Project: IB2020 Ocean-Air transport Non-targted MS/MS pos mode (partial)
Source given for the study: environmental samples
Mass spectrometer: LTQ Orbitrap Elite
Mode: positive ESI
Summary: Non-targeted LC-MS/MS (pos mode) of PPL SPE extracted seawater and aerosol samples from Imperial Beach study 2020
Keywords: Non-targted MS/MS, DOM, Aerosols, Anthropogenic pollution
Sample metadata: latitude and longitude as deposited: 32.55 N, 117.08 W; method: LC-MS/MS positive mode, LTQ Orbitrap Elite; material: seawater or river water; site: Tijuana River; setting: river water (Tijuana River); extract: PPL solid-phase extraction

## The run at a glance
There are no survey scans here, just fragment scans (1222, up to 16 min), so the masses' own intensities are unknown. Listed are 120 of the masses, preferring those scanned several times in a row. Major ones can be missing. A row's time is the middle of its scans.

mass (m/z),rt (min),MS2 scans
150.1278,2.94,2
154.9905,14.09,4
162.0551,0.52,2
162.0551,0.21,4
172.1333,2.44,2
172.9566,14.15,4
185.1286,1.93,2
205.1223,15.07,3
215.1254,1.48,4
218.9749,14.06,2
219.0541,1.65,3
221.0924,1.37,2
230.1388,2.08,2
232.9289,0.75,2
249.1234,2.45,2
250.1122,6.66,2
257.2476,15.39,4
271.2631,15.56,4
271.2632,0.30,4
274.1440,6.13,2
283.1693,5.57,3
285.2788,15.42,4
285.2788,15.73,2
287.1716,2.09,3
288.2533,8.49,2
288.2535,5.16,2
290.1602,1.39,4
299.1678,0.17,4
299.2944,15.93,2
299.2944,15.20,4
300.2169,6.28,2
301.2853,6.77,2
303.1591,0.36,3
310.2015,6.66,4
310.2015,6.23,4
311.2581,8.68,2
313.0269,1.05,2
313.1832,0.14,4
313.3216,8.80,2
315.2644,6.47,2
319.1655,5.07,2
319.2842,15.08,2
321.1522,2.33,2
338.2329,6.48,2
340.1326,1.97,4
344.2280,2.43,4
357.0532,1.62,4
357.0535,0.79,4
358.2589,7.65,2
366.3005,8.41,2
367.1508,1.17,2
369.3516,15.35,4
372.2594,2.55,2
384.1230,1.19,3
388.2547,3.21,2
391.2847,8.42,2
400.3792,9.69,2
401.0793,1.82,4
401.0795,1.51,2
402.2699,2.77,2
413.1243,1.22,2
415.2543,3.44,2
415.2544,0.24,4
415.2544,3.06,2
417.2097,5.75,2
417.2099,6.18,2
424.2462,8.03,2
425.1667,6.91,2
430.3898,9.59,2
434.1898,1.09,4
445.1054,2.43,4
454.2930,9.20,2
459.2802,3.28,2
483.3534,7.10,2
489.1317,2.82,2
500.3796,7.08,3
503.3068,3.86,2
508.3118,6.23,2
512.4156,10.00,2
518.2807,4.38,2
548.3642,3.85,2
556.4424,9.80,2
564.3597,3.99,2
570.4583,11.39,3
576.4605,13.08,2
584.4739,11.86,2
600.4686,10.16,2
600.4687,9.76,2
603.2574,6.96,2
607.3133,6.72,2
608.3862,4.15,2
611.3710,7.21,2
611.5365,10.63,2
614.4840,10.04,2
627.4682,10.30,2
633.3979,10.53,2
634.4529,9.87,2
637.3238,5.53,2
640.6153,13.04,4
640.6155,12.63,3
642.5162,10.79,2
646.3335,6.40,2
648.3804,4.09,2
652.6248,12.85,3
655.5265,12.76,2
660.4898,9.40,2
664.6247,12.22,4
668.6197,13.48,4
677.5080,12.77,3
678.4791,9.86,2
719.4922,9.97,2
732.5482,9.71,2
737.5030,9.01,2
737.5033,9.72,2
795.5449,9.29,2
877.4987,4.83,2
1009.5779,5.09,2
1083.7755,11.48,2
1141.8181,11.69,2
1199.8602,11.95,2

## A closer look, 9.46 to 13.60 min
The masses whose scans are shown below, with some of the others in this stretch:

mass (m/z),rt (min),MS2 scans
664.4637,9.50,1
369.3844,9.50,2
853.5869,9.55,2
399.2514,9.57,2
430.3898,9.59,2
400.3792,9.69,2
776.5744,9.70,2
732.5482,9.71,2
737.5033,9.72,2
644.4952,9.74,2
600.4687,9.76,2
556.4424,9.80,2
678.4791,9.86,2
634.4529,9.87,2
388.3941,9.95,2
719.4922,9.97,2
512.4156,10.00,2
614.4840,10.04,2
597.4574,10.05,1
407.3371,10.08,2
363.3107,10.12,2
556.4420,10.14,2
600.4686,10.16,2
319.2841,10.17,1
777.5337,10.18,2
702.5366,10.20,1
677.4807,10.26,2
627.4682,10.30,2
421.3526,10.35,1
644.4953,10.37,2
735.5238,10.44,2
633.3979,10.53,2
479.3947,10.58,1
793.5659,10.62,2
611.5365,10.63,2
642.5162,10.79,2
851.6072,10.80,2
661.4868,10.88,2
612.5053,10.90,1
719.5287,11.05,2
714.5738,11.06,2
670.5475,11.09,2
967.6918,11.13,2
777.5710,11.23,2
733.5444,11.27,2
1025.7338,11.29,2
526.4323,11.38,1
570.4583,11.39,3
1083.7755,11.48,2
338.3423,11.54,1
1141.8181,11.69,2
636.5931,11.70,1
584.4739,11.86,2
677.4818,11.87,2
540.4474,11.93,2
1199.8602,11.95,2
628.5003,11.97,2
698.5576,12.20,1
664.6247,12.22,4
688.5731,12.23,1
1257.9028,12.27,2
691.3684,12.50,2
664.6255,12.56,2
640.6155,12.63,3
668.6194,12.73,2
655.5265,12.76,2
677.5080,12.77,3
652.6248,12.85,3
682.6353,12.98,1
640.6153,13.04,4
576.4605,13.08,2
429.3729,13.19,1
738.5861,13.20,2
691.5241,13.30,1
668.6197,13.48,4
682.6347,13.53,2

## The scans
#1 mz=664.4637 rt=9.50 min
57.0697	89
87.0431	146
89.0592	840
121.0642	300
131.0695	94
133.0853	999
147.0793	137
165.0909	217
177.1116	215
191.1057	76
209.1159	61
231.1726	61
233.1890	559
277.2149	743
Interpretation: Ion C34H66NO11+, likely [M+NH4]+ of C34H62O11; structure open.
Possible structures for C34H62O11 [M+NH4]+ (probability): Oxtoxynol-10, CC(C)(C)CC(C)(C)c1ccc(OCCOCCOCCOCCOCCOCCOCCOCCOCCOCCO)cc1, p=0.48; CCCCCCCCc1ccc(OCCOCCOCCOCCOCCOCCOCCOCCOCCOCCO)cc1, p=0.10; not listed, p=0.42
Peaks: m/z 57.0697 C4H9+; m/z 87.0431 C4H7O2+; m/z 89.0592 C4H9O2+; m/z 121.0642 C8H9O+; m/z 131.0695 C6H11O3+; m/z 133.0853 C6H13O3+; m/z 147.0793 C10H11O+; m/z 165.0909 C10H13O2+; m/z 177.1116 C8H17O4+; m/z 191.1057 C12H15O2+; m/z 209.1159 C12H17O3+; m/z 231.1726 C16H23O+; m/z 233.1890 C16H25O+; m/z 277.2149 C18H29O2+

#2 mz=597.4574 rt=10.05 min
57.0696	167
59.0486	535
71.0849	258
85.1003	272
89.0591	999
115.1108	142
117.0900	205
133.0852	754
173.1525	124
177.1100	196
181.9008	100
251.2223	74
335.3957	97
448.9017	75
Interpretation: Ion C31H65O10+, likely [M+H]+ of C31H64O10; structure open. Class: Organooxygen compounds.
Possible structures for C31H64O10 [M+H]+ (probability): CCCCCCCCCCCCCOCCOCCOCCOCCOCCOCCOCCOCCOCCO, p=0.17; CCCCCCCCCCCOCC(C)OCC(C)OCCOCCOCCOCCOCCOCCOCCO, p=0.04; CCCCCCCCCCOCC(C)OCC(C)OCC(C)OCCOCCOCCOCCOCCOCCO, p=0.03; CCCCCCCCCCCCOCC(C)OCCOCCOCCOCCOCCOCCOCCOCCO (in silico), p=0.03; not listed, p=0.73
Peaks: m/z 57.0696 C4H9+; m/z 59.0486 C3H7O+; m/z 71.0849 C5H11+; m/z 85.1003 C6H13+; m/z 89.0591 C4H9O2+; m/z 115.1108 C7H15O+; m/z 117.0900 C6H13O2+; m/z 133.0852 C6H13O3+; m/z 173.1525 C10H21O2+

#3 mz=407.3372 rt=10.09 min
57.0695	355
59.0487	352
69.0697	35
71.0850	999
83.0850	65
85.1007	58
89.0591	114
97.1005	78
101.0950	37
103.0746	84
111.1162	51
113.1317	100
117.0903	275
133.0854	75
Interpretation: Ion C22H47O6+, likely [M+H]+ of C22H46O6; structure open. Class: Organooxygen compounds.
Peaks: m/z 57.0695 C4H9+; m/z 59.0487 C3H7O+; m/z 71.0850 C5H11+; m/z 83.0850 C6H11+; m/z 85.1007 C6H13+; m/z 97.1005 C7H13+; m/z 103.0746 C5H11O2+; m/z 111.1162 C8H15+; m/z 113.1317 C8H17+; m/z 117.0903 C6H13O2+

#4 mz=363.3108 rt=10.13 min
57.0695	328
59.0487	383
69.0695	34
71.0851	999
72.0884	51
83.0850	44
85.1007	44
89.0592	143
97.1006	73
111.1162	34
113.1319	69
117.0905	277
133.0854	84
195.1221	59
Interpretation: Ion C20H43O5+, likely [M+H]+ of C20H42O5; structure open. Class: Organooxygen compounds.
Possible structures for C20H42O5 [M+H]+ (probability): CCCCC(CC)COCC(C)OCC(C)OCC(C)OCC(C)O, p=0.17; CCCCCCCCOCC(C)OCC(C)OCC(C)OCC(C)O, p=0.14; 3,6,9,12-Tetraoxatetracosan-1-ol, CCCCCCCCCCCCOCCOCCOCCOCCO, p=0.07; 2-[2-[2-(2-octoxypropoxy)propoxy]propoxy]propan-1-ol, CCCCCCCCOC(C)COC(C)COC(C)COC(C)CO, p=0.04; CCCCC(CC)COC(C)COC(C)COC(C)COC(C)CO, p=0.03; not listed, p=0.55
Peaks: m/z 57.0695 C4H9+; m/z 59.0487 C3H7O+; m/z 71.0851 C5H11+; m/z 83.0850 C6H11+; m/z 85.1007 C6H13+; m/z 97.1006 C7H13+; m/z 113.1319 C8H17+; m/z 117.0905 C6H13O2+; m/z 195.1221 C8H19O5+

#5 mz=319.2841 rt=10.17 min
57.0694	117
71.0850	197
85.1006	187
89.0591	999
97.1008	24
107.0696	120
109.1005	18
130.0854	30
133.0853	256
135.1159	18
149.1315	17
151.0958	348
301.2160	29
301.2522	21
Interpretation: [M+H]+, C18H38O4, C(CCCCCCCCCC)COCCOCCOCCO, Triethylene Glycol Monododecyl Ether [level 2] The spectrum does not place double bonds or branches.
Peaks: m/z 57.0694 C4H9+; m/z 71.0850 C5H11+; m/z 85.1006 C6H13+; m/z 97.1008 C7H13+; m/z 107.0696 C4H11O3+; m/z 151.0958 C6H15O4+

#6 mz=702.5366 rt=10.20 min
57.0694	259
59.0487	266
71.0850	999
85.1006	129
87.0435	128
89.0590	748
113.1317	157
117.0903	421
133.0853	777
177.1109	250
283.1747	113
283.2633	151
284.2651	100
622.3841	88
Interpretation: Ion C35H76NO12+, likely [M+NH4]+ of C35H72O12; structure open. Class: Organooxygen compounds.
Peaks: m/z 57.0694 C4H9+; m/z 59.0487 C3H7O+; m/z 71.0850 C5H11+; m/z 85.1006 C6H13+; m/z 87.0435 C4H7O2+; m/z 89.0590 C4H9O2+; m/z 113.1317 C8H17+; m/z 117.0903 C6H13O2+; m/z 133.0853 C6H13O3+; m/z 177.1109 C8H17O4+; m/z 283.1747 C12H27O7+

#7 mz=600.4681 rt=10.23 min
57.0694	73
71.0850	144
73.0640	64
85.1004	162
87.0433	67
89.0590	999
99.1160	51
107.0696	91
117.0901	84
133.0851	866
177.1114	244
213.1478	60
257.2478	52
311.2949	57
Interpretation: Neutral formula C30H62O10 ([M+NH4]+); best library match Polidocanol, SMILES CCCCCCCCCCCCOCCOCCOCCOCCOCCOCCOCCOCCOCCO. Chain, branch and double-bond positions are not determined. (Organooxygen compounds).
Peaks: m/z 57.0694 C4H9+; m/z 71.0850 C5H11+; m/z 73.0640 C4H9O+; m/z 85.1004 C6H13+; m/z 87.0433 C4H7O2+; m/z 89.0590 C4H9O2+; m/z 99.1160 C7H15+; m/z 107.0696 C4H11O3+; m/z 117.0901 C6H13O2+; m/z 133.0851 C6H13O3+; m/z 177.1114 C8H17O4+

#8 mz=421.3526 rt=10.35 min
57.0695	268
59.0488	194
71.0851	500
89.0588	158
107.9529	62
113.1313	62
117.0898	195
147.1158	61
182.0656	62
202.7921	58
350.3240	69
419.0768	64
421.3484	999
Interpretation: Ion formula C23H49O6+; adduct and structure open. Class: Organooxygen compounds.
Possible structures for C23H48O6 [M+H]+ (probability): CCCCC(CC)COCC(C)OCC(C)OCC(C)OCC(C)OCC(C)O (in silico), p=0.10; CCCCC(CC)COC(C)COC(C)COC(C)COC(C)COC(C)CO, p=0.04; CCCCCCCCOC(C)COC(C)COC(C)COC(C)COC(C)CO, p=0.04; CCCCCCCCOCC(C)OCC(C)OCC(C)OCC(C)OCC(C)O (in silico), p=0.03; not listed, p=0.79
Peaks: m/z 57.0695 C4H9+; m/z 59.0488 C3H7O+; m/z 71.0851 C5H11+; m/z 113.1313 C8H17+; m/z 117.0898 C6H13O2+; m/z 147.1158 C11H15+; m/z 421.3484 C23H49O6+ precursor

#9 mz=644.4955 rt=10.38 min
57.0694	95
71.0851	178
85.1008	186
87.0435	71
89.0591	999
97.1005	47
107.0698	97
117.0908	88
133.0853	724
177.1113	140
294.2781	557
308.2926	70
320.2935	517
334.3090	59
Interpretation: Ion formula C32H70NO11+; adduct and structure open. Class: Organooxygen compounds.
Peaks: m/z 57.0694 C4H9+; m/z 71.0851 C5H11+; m/z 85.1008 C6H13+; m/z 87.0435 C4H7O2+; m/z 89.0591 C4H9O2+; m/z 97.1005 C7H13+; m/z 107.0698 C4H11O3+; m/z 117.0908 C6H13O2+; m/z 133.0853 C6H13O3+; m/z 177.1113 C8H17O4+; m/z 294.2781 C19H36NO+; m/z 308.2926 C20H38NO+; m/z 320.2935 C21H38NO+; m/z 334.3090 C22H40NO+

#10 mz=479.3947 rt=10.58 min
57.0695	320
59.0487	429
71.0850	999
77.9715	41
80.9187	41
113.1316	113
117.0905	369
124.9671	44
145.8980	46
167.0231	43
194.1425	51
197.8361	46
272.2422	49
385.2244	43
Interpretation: Ion C26H55O7+, likely [M+H]+ of C26H54O7; structure open. Class: Organooxygen compounds.
Possible structures for C26H54O7 [M+H]+ (probability): CCCCCCCCOCC(C)OCC(C)OCC(C)OCC(C)OCC(C)OCC(C)O (in silico), p=0.10; CCCCC(CC)COCC(C)OCC(C)OCC(C)OCC(C)OCC(C)OCC(C)O (in silico), p=0.07; CCCCCCCCOC(C)COC(C)COC(C)COC(C)COC(C)COC(C)CO, p=0.05; not listed, p=0.78
Peaks: m/z 57.0695 C4H9+; m/z 59.0487 C3H7O+; m/z 71.0850 C5H11+; m/z 113.1316 C8H17+; m/z 117.0905 C6H13O2+

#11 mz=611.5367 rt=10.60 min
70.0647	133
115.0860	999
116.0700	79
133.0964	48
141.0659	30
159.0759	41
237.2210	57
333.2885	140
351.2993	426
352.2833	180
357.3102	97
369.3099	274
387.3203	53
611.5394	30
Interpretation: Ion C36H71N2O5+, likely [M+H]+ of C36H70N2O5; structure open. Class: Carboxylic acids and derivatives.
Possible structures for C36H70N2O5 [M+H]+ (probability): CCCCCCCCCCCCCC(CC(=O)NC(CCCN)C(=O)O)OC(=O)CCCCCCCCCCCC(C)C (in silico), p=0.08; CCCCCCCCCCCCCCC(=O)OC(CCCCCCCCCCCCC)CC(=O)NC(CCCN)C(=O)O (in silico), p=0.03; CC(C)CCCCCCCCCCCC(=O)OC(CCCCCCCCCCC(C)C)CC(=O)NC(CCCN)C(=O)O (in silico), p=0.03; not listed, p=0.86
Peaks: m/z 70.0647 C4H8N+; m/z 115.0860 C5H11N2O+; m/z 116.0700 C5H10NO2+; m/z 133.0964 C5H13N2O2+; m/z 159.0759 C6H11N2O3+; m/z 237.2210 C16H29O+; m/z 333.2885 C21H37N2O+; m/z 351.2993 C21H39N2O2+; m/z 352.2833 C21H38NO3+; m/z 357.3102 C20H41N2O3+; m/z 369.3099 C21H41N2O3+; m/z 387.3203 C21H43N2O4+; m/z 611.5394 C36H71N2O5+ precursor

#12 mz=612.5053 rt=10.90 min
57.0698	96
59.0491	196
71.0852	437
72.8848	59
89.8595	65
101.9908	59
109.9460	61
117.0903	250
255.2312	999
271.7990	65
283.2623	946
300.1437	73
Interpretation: Ion C32H70NO9+, likely [M+NH4]+ of C32H66O9; structure open. Class: Organooxygen compounds.
Possible structures for C32H66O9 [M+NH4]+ (probability): CCCCCCCCOCC(C)OCC(C)OCC(C)OCC(C)OCC(C)OCC(C)OCC(C)OCC(C)O (in silico), p=0.19; not listed, p=0.81
Peaks: m/z 57.0698 C4H9+; m/z 59.0491 C3H7O+; m/z 71.0852 C5H11+; m/z 117.0903 C6H13O2+; m/z 255.2312 C16H31O2+; m/z 283.2623 C18H35O2+

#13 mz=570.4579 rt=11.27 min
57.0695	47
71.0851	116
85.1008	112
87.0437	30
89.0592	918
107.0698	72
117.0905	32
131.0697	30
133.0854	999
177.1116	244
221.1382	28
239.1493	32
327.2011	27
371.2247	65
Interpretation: Ion C29H64NO9+, likely [M+NH4]+ of C29H60O9; structure open. Class: Organooxygen compounds.
Possible structures for C29H60O9 [M+NH4]+ (probability): CCCCCCCCCCCC(C)OCCOCCOCCOCCOCCOCCOCCOCCO, p=0.26; CCCCCCCCCCCCCOCCOCCOCCOCCOCCOCCOCCOCCO, p=0.14; CCCCCCCCCCC(CC)OCCOCCOCCOCCOCCOCCOCCOCCO (in silico), p=0.04; CCCCCCC(CCCCCC)OCCOCCOCCOCCOCCOCCOCCOCCO (in silico), p=0.03; not listed, p=0.53
Peaks: m/z 57.0695 C4H9+; m/z 71.0851 C5H11+; m/z 85.1008 C6H13+; m/z 89.0592 C4H9O2+; m/z 107.0698 C4H11O3+; m/z 133.0854 C6H13O3+; m/z 177.1116 C8H17O4+; m/z 371.2247 C16H35O9+

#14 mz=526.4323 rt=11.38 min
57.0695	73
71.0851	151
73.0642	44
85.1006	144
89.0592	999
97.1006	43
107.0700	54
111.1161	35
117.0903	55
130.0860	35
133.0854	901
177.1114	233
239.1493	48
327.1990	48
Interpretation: Ion C27H60NO8+, likely [M+NH4]+ of C27H56O8; structure open. Class: Organooxygen compounds.
Possible structures for C27H56O8 [M+NH4]+ (probability): CCCCCCCCCCCCCOCCOCCOCCOCCOCCOCCOCCO, p=0.52; CC(C)CCCCCCCCCCOCCOCCOCCOCCOCCOCCOCCO, p=0.04; not listed, p=0.44
Peaks: m/z 57.0695 C4H9+; m/z 71.0851 C5H11+; m/z 73.0642 C4H9O+; m/z 85.1006 C6H13+; m/z 97.1006 C7H13+; m/z 107.0700 C4H11O3+; m/z 117.0903 C6H13O2+; m/z 327.1990 C14H31O8+

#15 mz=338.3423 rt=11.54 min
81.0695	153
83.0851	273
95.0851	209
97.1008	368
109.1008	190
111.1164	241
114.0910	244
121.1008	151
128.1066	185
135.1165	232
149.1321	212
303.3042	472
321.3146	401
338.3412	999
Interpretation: C22H43NO, seen as [M+H]+: FA 22:1 amide. Double-bond position and branching are not determined. (fatty acid amide).
Peaks: m/z 81.0695 C6H9+; m/z 83.0851 C6H11+; m/z 95.0851 C7H11+; m/z 97.1008 C7H13+; m/z 109.1008 C8H13+; m/z 111.1164 C8H15+; m/z 114.0910 C6H12NO+; m/z 121.1008 C9H13+; m/z 128.1066 C7H14NO+; m/z 135.1165 C10H15+; m/z 149.1321 C11H17+; m/z 303.3042 C22H39+ loss of H2O + NH3; m/z 321.3146 C22H41O+ loss of NH3; m/z 338.3412 C22H44NO+ precursor

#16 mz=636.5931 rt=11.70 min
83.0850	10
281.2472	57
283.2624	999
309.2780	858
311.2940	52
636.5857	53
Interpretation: Ion formula probably C40H78NO4+. Class: Fatty Acyls.
Peaks: m/z 281.2472 C18H33O2+; m/z 283.2624 C18H35O2+; m/z 309.2780 C20H37O2+; m/z 311.2940 C20H39O2+; m/z 636.5857 C40H78NO4+ precursor

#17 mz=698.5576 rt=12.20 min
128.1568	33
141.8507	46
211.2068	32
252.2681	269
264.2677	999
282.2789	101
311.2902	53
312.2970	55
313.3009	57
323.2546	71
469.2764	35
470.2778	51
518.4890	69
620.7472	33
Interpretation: Fragments are those of a hexosylceramide. Mass fits HexCer 18:1;O2/16:1, C40H75NO8, as [M+H]+. Double-bond positions are not determined.
Peaks: m/z 252.2681 C17H34N+; m/z 264.2677 C18H34N+

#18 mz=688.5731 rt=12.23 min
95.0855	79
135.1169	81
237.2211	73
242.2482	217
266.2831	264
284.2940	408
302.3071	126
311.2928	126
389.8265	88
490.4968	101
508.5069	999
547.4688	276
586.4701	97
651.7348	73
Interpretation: Ion C39H78NO8+, likely [M+H]+ of C39H77NO8; structure open. Class: Sphingolipids.
Peaks: m/z 95.0855 C7H11+; m/z 135.1169 C10H15+; m/z 237.2211 C16H29O+; m/z 266.2831 C18H36N+; m/z 284.2940 C18H38NO+; m/z 311.2928 C20H39O2+; m/z 490.4968 C33H64NO+; m/z 508.5069 C33H66NO2+

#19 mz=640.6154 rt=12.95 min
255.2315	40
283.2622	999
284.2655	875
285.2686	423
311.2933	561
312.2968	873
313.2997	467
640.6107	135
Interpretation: Ion formula probably C40H80NO4+. The selected precursor is its M+2 isotope peak.

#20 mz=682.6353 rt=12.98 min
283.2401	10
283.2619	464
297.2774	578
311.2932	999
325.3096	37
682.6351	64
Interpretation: Ion formula probably C42H84NO5+.
Peaks: m/z 283.2619 C18H35O2+; m/z 297.2774 C19H37O2+; m/z 311.2932 C20H39O2+; m/z 682.6351 C42H84NO5+ precursor

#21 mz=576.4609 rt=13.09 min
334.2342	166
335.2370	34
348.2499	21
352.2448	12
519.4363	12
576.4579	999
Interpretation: Ion C33H63NNaO5+, likely [M+Na]+ of C33H63NO5; structure open. Class: Carboxylic acids and derivatives.
Possible structures for C33H63NO5 [M+Na]+ (probability): Topostin B-553, CCCCCCCCCCCCCC(CC(=O)NCC(=O)O)OC(=O)CCCCCCCCCCCC(C)C, p=0.29; NAGly 15:0/16:0, CCCCCCCCCCCCCCC(=O)OC(CCCCCCCC)CCCCCCC(=O)NCC(=O)O, p=0.26; CC(C)CCCCCCCCCCCC(=O)OC(CCCCCCCCCCC(C)C)CC(=O)NCC(=O)O, p=0.08; CC(C)CCCCCCCCCCCC(CC(=O)NCC(=O)O)OC(=O)CCCCCCCCCCC(C)C, p=0.05; not listed, p=0.32
Peaks: m/z 334.2342 C18H33NNaO3+; m/z 348.2499 C19H35NNaO3+; m/z 352.2448 C18H35NNaO4+; m/z 519.4363 C31H60NaO4+ loss of C2H3NO; m/z 576.4579 C33H63NNaO5+ precursor

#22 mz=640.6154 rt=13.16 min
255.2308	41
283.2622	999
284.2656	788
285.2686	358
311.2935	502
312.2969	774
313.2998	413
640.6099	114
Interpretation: Ion formula probably C40H80NO4+. The selected precursor is its M+2 isotope peak.

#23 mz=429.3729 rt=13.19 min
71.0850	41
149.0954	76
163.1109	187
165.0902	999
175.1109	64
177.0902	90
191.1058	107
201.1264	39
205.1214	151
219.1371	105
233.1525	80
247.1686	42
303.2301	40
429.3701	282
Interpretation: Ion formula C29H49O2+; adduct and structure open. Class: Prenol lipids.
Peaks: m/z 71.0850 C5H11+; m/z 149.0954 C10H13O+; m/z 163.1109 C11H15O+; m/z 165.0902 C10H13O2+; m/z 175.1109 C12H15O+; m/z 177.0902 C11H13O2+; m/z 191.1058 C12H15O2+; m/z 205.1214 C13H17O2+; m/z 219.1371 C14H19O2+; m/z 233.1525 C15H21O2+; m/z 247.1686 C16H23O2+; m/z 303.2301 C20H31O2+; m/z 429.3701 C29H49O2+ precursor

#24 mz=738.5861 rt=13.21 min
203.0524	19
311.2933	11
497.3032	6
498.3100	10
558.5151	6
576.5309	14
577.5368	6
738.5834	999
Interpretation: Likely the lipid HexCer 35:0;O2 (C41H81NO8, [M+Na]+).
Peaks: m/z 203.0524 C6H12NaO6+; m/z 311.2933 C20H39O2+; m/z 576.5309 C35H71NNaO3+; m/z 738.5834 C41H81NNaO8+ precursor

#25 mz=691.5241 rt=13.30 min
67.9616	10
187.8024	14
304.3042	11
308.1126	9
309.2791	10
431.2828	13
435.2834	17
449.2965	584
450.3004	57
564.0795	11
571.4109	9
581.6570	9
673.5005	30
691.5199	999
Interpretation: Ion C38H72N2NaO7+, likely [M+Na]+ of C38H72N2O7; structure open. Class: Carboxylic acids and derivatives. This ion alone may not settle the call.
Peaks: m/z 449.2965 C23H42N2NaO5+; m/z 691.5199 C38H72N2NaO7+ precursor

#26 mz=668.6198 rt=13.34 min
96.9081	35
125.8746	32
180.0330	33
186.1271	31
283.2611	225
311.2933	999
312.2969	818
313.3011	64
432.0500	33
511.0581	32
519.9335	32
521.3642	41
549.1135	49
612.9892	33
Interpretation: Ion formula probably C41H82NO5+.
Peaks: m/z 283.2611 C18H35O2+; m/z 311.2933 C20H39O2+

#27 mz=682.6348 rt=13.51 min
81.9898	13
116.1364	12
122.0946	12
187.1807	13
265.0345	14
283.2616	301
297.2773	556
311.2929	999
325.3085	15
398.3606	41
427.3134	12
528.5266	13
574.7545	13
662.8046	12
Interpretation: Ion formula probably C42H84NO5+.
Peaks: m/z 283.2616 C18H35O2+; m/z 297.2773 C19H37O2+; m/z 311.2929 C20H39O2+; m/z 398.3606 C24H48NO3+

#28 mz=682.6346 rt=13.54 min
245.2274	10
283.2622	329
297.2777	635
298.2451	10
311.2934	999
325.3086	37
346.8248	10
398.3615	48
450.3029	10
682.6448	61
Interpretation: Ion formula probably C42H84NO5+.
Peaks: m/z 283.2622 C18H35O2+; m/z 297.2777 C19H37O2+; m/z 311.2934 C20H39O2+; m/z 398.3615 C24H48NO3+

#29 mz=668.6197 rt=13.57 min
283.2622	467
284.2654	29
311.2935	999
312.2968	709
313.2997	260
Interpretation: Ion formula probably C41H82NO5+.
Peaks: m/z 283.2622 C18H35O2+; m/z 311.2935 C20H39O2+

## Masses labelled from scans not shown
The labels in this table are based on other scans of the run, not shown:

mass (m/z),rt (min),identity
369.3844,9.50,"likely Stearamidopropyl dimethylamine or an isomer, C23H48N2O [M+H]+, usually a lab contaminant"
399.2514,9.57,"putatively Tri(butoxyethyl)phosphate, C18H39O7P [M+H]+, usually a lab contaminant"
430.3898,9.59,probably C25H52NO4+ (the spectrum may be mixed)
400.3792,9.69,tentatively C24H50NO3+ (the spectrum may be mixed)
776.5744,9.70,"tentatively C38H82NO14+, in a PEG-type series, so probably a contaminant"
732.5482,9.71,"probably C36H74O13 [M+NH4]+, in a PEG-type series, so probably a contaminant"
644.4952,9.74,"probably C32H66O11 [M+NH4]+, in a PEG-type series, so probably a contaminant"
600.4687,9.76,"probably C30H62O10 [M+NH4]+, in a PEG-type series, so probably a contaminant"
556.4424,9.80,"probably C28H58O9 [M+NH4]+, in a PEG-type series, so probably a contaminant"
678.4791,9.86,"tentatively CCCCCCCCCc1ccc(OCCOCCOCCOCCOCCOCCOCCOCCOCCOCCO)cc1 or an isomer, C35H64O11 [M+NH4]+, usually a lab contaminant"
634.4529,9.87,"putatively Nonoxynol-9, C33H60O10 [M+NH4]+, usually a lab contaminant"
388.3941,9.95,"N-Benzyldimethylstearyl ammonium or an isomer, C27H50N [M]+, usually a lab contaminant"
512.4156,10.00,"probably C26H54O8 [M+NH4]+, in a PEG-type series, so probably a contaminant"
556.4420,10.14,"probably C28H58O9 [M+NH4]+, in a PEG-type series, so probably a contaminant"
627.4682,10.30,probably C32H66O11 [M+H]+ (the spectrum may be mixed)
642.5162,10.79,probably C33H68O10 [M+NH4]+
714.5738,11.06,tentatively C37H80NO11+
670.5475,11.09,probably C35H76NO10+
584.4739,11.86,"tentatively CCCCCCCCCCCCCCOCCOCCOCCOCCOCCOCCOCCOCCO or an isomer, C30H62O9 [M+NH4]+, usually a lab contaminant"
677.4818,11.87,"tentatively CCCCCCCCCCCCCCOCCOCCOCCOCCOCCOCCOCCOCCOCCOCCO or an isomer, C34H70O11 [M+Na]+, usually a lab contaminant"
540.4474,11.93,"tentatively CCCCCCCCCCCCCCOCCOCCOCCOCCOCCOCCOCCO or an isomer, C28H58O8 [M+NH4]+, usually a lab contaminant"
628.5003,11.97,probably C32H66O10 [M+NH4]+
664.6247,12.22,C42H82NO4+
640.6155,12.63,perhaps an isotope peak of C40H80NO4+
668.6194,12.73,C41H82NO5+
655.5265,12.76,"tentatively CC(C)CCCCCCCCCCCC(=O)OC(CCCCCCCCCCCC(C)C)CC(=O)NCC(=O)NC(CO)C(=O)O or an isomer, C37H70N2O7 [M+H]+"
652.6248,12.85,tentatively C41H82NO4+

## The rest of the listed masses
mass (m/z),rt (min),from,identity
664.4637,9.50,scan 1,probably C34H62O11 [M+NH4]+
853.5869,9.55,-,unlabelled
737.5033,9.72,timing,"probably [M+Na]+ of the molecule that gives 732.5482 (C36H74O13), in a PEG-type series, so probably a contaminant"
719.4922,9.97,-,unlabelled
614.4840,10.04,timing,probably [M+NH4]+ of the molecule that gives 597.4574 (C31H64O10)
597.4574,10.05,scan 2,probably C31H64O10 [M+H]+
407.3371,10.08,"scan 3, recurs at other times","probably C22H46O6 [M+H]+ (perhaps background, or a peak's tail)"
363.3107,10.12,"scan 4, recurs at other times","probably C20H42O5 [M+H]+ (perhaps background, or a peak's tail)"
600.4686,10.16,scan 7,"putatively Polidocanol or an isomer, C30H62O10 [M+NH4]+, usually a lab contaminant"
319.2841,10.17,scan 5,"putatively Triethylene Glycol Monododecyl Ether or an isomer, C18H38O4 [M+H]+, usually a lab contaminant"
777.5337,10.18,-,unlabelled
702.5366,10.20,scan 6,probably C35H72O12 [M+NH4]+
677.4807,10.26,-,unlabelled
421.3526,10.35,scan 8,C23H49O6+
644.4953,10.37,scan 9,"C32H70NO11+, in a PEG-type series, so probably a contaminant"
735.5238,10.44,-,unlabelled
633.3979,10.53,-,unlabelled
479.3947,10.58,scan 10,probably C26H54O7 [M+H]+
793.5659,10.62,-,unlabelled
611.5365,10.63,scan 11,probably C36H70N2O5 [M+H]+
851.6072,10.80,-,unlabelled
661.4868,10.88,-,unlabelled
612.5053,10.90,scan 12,probably C32H66O9 [M+NH4]+
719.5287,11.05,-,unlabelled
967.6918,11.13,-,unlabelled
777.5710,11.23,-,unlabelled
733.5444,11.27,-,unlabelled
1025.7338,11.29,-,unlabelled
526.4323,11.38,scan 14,probably C27H56O8 [M+NH4]+
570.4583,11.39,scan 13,probably C29H60O9 [M+NH4]+
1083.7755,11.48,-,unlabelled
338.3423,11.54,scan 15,"putatively FA 22:1 amide, C22H43NO [M+H]+, usually a lab contaminant"
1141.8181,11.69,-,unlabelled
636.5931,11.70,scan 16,tentatively C40H78NO4+
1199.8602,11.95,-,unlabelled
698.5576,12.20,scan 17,"HexCer 18:1;O2/16:1, C40H75NO8 [M+H]+"
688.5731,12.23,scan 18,probably C39H77NO8 [M+H]+
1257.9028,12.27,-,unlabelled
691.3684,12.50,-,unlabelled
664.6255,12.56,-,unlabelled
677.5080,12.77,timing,probably [M+Na]+ of the molecule that gives 655.5265 (C37H70N2O7)
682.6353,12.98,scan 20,tentatively C42H84NO5+
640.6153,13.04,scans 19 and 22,perhaps an isotope peak of C40H80NO4+
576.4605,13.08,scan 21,probably C33H63NO5 [M+Na]+
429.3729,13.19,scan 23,C29H49O2+
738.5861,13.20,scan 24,"likely HexCer 35:0;O2, C41H81NO8 [M+Na]+"
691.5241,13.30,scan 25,probably C38H72N2O7 [M+Na]+
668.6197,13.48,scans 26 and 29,tentatively C41H82NO5+
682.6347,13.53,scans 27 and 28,tentatively C42H84NO5+

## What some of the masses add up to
- At 9.71 min, 2 masses probably come from one molecule, C36H74O13, in a PEG-type series, so probably a contaminant: 732.5482 [M+NH4]+ and 737.5033 [M+Na]+.
- At 10.05 min, 2 masses probably come from one molecule, C31H64O10: 597.4574 [M+H]+ and 614.4840 [M+NH4]+.
- At 12.76 min, 2 masses probably come from one molecule, tentatively CC(C)CCCCCCCCCCCC(=O)OC(CCCCCCCCCCCC(C)C)CC(=O)NCC(=O)NC(CO)C(=O)O or an isomer (C37H70N2O7): 655.5265 [M+H]+ and 677.5080 [M+Na]+.